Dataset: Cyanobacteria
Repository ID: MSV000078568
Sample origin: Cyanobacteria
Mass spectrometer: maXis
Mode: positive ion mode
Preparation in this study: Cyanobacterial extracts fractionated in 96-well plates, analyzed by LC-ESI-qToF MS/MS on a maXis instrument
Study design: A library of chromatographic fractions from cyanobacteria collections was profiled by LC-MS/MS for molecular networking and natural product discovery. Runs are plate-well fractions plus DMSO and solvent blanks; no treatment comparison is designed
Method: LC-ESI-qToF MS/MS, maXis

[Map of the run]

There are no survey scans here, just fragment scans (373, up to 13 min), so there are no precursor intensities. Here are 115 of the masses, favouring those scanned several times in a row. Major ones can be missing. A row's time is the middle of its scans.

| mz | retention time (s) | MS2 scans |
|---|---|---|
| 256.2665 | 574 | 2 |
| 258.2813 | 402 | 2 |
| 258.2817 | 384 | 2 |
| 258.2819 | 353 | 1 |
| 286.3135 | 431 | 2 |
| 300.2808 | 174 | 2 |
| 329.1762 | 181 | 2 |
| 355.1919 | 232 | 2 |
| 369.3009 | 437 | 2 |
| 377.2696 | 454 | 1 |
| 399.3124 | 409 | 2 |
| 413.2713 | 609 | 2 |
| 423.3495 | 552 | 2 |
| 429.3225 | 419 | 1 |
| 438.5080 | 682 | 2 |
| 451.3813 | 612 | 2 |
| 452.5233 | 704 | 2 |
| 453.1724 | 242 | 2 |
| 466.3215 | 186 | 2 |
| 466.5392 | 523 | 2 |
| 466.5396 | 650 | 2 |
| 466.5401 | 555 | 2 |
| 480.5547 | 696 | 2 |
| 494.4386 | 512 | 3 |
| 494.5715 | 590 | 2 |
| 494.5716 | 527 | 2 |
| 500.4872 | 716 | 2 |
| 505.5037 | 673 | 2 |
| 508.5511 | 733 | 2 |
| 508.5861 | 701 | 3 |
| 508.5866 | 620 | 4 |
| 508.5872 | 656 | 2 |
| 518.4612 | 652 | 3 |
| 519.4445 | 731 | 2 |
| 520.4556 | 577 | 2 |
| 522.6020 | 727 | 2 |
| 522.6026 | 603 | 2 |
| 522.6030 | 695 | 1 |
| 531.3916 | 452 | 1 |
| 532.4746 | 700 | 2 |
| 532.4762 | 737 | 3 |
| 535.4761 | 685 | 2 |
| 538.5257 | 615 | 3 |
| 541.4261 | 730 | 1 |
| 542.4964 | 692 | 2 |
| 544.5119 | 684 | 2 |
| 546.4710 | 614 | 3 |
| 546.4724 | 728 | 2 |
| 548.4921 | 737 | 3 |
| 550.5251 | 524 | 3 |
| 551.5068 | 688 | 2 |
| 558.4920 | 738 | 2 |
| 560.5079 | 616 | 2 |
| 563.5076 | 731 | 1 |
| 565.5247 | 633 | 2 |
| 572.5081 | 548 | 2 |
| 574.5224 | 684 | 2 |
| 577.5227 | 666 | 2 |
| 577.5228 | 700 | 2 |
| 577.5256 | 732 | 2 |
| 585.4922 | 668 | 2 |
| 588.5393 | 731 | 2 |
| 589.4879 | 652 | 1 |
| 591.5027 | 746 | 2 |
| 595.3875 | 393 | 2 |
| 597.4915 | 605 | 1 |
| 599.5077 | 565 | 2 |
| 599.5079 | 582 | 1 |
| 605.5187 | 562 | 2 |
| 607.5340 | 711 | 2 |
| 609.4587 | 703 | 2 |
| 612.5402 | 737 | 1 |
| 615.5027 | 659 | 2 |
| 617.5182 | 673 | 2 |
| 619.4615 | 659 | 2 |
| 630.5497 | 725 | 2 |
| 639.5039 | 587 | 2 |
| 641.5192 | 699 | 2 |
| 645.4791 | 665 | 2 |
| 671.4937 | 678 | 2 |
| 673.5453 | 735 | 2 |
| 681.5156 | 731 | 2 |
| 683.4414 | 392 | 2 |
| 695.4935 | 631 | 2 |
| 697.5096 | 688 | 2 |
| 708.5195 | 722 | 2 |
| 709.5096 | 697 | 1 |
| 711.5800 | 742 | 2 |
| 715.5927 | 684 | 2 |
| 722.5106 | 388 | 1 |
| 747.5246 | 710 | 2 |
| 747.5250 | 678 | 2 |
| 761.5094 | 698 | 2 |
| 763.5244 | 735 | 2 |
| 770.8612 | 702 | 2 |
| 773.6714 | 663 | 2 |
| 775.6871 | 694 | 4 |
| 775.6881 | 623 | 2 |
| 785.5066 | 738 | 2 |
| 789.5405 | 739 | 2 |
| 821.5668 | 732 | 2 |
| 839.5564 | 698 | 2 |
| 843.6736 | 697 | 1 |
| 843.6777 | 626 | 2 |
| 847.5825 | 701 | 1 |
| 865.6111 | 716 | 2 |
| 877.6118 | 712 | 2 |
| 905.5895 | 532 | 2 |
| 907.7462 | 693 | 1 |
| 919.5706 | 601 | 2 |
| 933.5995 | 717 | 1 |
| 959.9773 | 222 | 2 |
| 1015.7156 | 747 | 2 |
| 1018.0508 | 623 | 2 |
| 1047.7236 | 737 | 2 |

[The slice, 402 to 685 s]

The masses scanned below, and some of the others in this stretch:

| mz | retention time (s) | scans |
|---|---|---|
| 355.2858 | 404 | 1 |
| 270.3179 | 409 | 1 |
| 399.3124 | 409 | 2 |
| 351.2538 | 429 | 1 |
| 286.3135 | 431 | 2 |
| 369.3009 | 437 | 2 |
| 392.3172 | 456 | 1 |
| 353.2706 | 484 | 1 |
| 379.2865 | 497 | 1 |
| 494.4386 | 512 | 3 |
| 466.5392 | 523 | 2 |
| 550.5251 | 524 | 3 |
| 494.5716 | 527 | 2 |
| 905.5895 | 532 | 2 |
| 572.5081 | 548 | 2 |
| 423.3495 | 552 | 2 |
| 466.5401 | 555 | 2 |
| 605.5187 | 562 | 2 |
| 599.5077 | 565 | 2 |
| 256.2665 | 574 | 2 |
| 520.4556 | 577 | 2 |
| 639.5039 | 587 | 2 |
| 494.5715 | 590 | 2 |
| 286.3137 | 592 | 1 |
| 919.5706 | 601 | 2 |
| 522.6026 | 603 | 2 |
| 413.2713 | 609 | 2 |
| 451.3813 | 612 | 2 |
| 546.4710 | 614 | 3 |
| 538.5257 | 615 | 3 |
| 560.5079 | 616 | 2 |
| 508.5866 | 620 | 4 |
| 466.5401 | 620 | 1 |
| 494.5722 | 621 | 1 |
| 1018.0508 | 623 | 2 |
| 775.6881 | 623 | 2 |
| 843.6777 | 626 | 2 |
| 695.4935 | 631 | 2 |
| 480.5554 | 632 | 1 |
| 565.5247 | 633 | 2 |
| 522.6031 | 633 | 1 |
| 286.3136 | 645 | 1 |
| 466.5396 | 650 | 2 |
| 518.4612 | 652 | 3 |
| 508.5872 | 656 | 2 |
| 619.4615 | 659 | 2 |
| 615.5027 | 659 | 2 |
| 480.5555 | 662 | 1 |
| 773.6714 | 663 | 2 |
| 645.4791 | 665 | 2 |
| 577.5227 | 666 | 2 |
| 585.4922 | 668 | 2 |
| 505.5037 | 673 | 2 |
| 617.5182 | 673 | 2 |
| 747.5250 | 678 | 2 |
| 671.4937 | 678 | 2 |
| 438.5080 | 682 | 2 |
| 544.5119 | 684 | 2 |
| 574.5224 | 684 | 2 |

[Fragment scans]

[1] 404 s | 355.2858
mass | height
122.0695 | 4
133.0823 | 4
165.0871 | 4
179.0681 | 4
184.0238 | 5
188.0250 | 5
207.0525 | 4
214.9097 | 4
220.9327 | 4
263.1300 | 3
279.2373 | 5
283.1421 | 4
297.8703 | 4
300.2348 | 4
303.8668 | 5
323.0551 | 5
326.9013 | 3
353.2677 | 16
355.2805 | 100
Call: Best ion formula, uncertain: C21H39O4+. This scan alone may not settle the call.

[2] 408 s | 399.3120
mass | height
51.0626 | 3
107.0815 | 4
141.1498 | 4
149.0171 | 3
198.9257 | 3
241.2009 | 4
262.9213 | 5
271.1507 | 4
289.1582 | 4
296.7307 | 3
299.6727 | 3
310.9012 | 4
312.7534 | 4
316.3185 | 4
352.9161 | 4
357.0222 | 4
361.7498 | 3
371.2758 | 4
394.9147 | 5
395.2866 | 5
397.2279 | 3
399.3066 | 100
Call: Best ion formula, uncertain: C21H44NaO5+. This ion alone may not settle the call.

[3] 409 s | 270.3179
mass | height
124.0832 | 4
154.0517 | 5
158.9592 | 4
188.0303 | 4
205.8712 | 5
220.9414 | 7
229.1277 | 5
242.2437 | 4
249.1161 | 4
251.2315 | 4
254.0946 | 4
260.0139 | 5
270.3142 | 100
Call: Best ion formula, uncertain: C18H40N+. This scan alone may not settle the call.

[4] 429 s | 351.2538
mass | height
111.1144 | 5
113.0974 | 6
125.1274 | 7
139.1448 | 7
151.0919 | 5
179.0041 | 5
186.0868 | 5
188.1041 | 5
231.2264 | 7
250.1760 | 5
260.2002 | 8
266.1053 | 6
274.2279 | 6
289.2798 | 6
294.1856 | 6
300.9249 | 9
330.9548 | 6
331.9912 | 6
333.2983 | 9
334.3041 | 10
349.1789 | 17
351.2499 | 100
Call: Best ion formula, uncertain: C19H36NaO4+. This ion alone may not settle the call.

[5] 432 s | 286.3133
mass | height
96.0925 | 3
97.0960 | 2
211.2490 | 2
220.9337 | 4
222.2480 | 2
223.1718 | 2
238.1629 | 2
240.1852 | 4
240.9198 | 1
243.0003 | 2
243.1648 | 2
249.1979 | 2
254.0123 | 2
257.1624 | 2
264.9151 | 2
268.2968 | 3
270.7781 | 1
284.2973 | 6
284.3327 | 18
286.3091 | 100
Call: Best ion formula, uncertain: C18H40NO+. This scan alone may not settle the call.

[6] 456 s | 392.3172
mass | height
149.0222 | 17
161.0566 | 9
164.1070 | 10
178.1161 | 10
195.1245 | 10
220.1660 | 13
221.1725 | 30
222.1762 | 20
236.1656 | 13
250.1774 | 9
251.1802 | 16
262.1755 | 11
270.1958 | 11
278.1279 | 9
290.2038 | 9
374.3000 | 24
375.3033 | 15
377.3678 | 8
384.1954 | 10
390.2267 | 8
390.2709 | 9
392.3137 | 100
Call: Best ion formula, uncertain: C24H42NO3+. This scan alone may not settle the call. Some main peaks are unassigned, so the spectrum may be mixed.

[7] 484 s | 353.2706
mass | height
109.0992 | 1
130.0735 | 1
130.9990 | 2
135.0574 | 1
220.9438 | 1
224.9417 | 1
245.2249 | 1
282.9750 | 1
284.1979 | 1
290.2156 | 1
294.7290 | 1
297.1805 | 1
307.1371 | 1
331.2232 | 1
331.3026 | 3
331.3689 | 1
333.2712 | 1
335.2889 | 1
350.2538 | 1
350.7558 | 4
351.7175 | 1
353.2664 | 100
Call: Best ion formula, uncertain: C19H38NaO4+. This ion alone may not settle the call.

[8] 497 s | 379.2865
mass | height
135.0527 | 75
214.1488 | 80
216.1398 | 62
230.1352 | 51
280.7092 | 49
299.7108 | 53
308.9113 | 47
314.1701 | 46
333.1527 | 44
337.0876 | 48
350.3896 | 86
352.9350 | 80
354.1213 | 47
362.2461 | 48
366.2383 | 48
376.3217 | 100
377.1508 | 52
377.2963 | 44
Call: Composition C21H40NaO4+; not identified further. This ion alone may not settle the call.

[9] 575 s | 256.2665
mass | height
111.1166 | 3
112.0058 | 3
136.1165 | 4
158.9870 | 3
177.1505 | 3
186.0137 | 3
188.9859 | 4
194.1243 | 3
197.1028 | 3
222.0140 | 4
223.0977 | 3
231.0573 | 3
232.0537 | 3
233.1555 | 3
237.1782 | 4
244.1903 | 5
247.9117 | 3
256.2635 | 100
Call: Best ion formula, uncertain: C16H34NO+. Possibly formed in the source.

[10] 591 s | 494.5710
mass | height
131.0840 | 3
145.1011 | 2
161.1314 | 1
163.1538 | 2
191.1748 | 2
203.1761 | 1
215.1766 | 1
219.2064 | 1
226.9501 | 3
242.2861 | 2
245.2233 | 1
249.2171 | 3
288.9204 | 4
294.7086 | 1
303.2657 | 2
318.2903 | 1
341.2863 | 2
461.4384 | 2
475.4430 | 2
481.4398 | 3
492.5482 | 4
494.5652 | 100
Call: Best ion formula, uncertain: C34H72N+. This scan alone may not settle the call.

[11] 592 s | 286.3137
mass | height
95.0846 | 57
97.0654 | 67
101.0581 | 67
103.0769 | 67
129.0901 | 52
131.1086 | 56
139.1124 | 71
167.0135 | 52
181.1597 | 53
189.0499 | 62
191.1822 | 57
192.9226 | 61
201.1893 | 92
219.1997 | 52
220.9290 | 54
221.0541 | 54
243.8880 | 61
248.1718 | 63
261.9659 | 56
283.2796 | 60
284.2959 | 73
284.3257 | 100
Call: Best ion formula, uncertain: C18H40NO+. This scan alone may not settle the call.

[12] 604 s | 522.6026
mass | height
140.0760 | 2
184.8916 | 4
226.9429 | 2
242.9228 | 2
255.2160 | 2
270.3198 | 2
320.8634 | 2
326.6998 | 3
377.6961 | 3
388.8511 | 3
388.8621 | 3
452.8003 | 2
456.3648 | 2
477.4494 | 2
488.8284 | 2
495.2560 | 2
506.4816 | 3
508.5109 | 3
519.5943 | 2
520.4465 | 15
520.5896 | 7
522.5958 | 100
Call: Best ion formula, uncertain: C36H76N+. This scan alone may not settle the call.

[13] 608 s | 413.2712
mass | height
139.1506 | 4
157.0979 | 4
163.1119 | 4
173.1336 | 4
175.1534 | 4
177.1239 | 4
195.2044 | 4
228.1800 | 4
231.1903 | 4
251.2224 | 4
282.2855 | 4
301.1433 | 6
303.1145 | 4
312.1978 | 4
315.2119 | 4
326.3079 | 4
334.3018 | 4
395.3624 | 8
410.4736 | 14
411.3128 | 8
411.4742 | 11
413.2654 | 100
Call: Best ion formula, uncertain: C24H38NaO4+. This scan alone may not settle the call.

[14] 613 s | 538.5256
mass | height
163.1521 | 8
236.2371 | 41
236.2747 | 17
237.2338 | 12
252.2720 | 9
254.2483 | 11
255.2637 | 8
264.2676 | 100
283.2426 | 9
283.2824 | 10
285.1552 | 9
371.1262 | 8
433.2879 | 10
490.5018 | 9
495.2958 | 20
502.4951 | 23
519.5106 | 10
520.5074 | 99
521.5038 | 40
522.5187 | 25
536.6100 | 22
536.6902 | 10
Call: Best ion formula, uncertain: C34H68NO3+. This scan alone may not settle the call.
Fragment ions: 520.5074 C34H66NO2+ (loss of H2O); 502.4951 C34H64NO+ (loss of 2 H2O); 490.5018 C33H64NO+ (loss of CH4O2); 283.2426 C21H31+; 264.2676 C18H34N+; 254.2483 C16H32NO+; 236.2371 C16H30N+

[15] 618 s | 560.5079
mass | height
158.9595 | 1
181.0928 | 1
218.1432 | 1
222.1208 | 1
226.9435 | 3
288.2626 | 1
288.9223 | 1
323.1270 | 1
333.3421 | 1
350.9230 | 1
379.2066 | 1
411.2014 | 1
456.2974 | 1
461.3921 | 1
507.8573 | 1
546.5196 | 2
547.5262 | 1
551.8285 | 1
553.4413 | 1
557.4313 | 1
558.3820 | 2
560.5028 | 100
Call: Best ion formula, uncertain: C34H67NNaO3+. This ion alone may not settle the call.

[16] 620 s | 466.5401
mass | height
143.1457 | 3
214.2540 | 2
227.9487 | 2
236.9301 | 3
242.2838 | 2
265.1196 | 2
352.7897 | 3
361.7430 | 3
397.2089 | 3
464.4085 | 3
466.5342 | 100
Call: Best ion formula, uncertain: C32H68N+. This scan alone may not settle the call.

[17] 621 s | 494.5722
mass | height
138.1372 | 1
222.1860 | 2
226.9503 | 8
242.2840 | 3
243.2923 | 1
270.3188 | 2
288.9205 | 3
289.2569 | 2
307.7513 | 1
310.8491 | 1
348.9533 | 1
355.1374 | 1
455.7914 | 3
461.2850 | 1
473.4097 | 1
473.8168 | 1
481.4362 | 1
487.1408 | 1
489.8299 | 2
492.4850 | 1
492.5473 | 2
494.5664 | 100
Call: Best ion formula, uncertain: C34H72N+. This scan alone may not settle the call.

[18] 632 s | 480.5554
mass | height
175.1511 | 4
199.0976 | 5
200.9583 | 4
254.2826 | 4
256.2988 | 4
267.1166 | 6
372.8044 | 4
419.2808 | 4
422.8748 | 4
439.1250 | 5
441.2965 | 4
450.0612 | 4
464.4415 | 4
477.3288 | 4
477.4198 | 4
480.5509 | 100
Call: Best ion formula, uncertain: C33H70N+. This scan alone may not settle the call.

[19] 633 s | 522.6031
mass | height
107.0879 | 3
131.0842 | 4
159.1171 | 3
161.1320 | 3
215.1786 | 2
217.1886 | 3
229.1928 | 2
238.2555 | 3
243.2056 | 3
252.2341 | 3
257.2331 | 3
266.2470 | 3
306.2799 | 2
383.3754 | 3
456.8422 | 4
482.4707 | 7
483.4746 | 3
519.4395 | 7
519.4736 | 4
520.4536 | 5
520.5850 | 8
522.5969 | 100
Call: Best ion formula, uncertain: C36H76N+. This scan alone may not settle the call.

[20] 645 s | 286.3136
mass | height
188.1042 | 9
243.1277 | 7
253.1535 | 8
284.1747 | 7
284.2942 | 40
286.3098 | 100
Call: Best ion formula, uncertain: C18H40NO+. This scan alone may not settle the call.

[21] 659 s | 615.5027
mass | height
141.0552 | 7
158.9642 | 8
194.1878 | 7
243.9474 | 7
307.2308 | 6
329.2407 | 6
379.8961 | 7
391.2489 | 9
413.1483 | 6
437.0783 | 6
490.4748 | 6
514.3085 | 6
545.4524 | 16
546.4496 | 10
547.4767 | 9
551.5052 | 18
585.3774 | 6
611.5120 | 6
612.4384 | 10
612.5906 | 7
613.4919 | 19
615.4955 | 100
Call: Best ion formula, uncertain: C39H67O5+. This scan alone may not settle the call.

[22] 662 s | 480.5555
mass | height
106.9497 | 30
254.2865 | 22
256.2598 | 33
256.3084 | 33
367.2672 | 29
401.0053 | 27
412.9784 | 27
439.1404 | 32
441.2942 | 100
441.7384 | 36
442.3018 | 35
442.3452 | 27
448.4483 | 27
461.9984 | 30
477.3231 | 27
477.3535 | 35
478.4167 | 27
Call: Best ion formula, uncertain: C33H70N+. This scan alone may not settle the call.

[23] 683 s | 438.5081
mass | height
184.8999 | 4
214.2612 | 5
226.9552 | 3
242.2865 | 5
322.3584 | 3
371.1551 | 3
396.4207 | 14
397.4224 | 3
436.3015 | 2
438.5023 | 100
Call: Best ion formula, uncertain: C30H64N+. This scan alone may not settle the call.

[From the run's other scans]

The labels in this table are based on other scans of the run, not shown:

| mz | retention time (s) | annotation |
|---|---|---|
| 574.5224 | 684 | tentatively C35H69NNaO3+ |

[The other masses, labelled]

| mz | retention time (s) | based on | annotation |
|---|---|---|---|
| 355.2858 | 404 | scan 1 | tentatively C21H39O4+ |
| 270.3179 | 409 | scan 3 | tentatively C18H40N+ |
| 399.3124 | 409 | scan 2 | tentatively C21H44NaO5+ |
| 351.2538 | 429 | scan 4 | tentatively C19H36NaO4+ |
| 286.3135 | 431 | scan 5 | tentatively C18H40NO+ |
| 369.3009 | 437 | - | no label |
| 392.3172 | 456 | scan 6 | tentatively C24H42NO3+ (the spectrum may be mixed) |
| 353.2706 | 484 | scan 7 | tentatively C19H38NaO4+ |
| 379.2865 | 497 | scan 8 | probably C21H40NaO4+ |
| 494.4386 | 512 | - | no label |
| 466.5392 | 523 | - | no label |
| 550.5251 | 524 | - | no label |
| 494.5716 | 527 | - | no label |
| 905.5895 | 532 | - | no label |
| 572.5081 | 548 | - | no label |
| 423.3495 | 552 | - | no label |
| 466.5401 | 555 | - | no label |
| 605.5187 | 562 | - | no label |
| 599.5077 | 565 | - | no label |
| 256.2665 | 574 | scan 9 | tentatively C16H34NO+ |
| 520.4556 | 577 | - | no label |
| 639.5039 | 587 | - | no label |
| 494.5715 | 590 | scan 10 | tentatively C34H72N+ |
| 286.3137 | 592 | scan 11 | tentatively C18H40NO+ |
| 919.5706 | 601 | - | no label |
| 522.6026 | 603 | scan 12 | tentatively C36H76N+ |
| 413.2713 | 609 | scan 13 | tentatively C24H38NaO4+ |
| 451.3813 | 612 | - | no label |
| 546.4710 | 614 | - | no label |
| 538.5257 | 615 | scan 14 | tentatively C34H68NO3+ |
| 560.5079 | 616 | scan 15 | tentatively C34H67NNaO3+ |
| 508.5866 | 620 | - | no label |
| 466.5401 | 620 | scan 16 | tentatively C32H68N+ |
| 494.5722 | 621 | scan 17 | tentatively C34H72N+ |
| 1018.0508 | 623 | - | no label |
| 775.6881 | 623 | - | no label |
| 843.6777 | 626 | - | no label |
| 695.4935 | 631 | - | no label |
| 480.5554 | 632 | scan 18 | tentatively C33H70N+ |
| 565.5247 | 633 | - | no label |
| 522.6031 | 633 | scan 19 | tentatively C36H76N+ |
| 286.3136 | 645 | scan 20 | tentatively C18H40NO+ |
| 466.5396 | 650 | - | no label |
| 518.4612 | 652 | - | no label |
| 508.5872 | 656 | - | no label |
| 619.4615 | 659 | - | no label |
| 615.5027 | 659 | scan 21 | tentatively C39H67O5+ |
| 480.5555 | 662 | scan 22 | tentatively C33H70N+ |
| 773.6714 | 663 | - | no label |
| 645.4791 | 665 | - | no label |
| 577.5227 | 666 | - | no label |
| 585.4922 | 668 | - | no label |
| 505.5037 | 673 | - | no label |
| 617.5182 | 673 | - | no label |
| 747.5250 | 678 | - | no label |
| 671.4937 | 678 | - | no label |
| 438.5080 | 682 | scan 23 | tentatively C30H64N+ |
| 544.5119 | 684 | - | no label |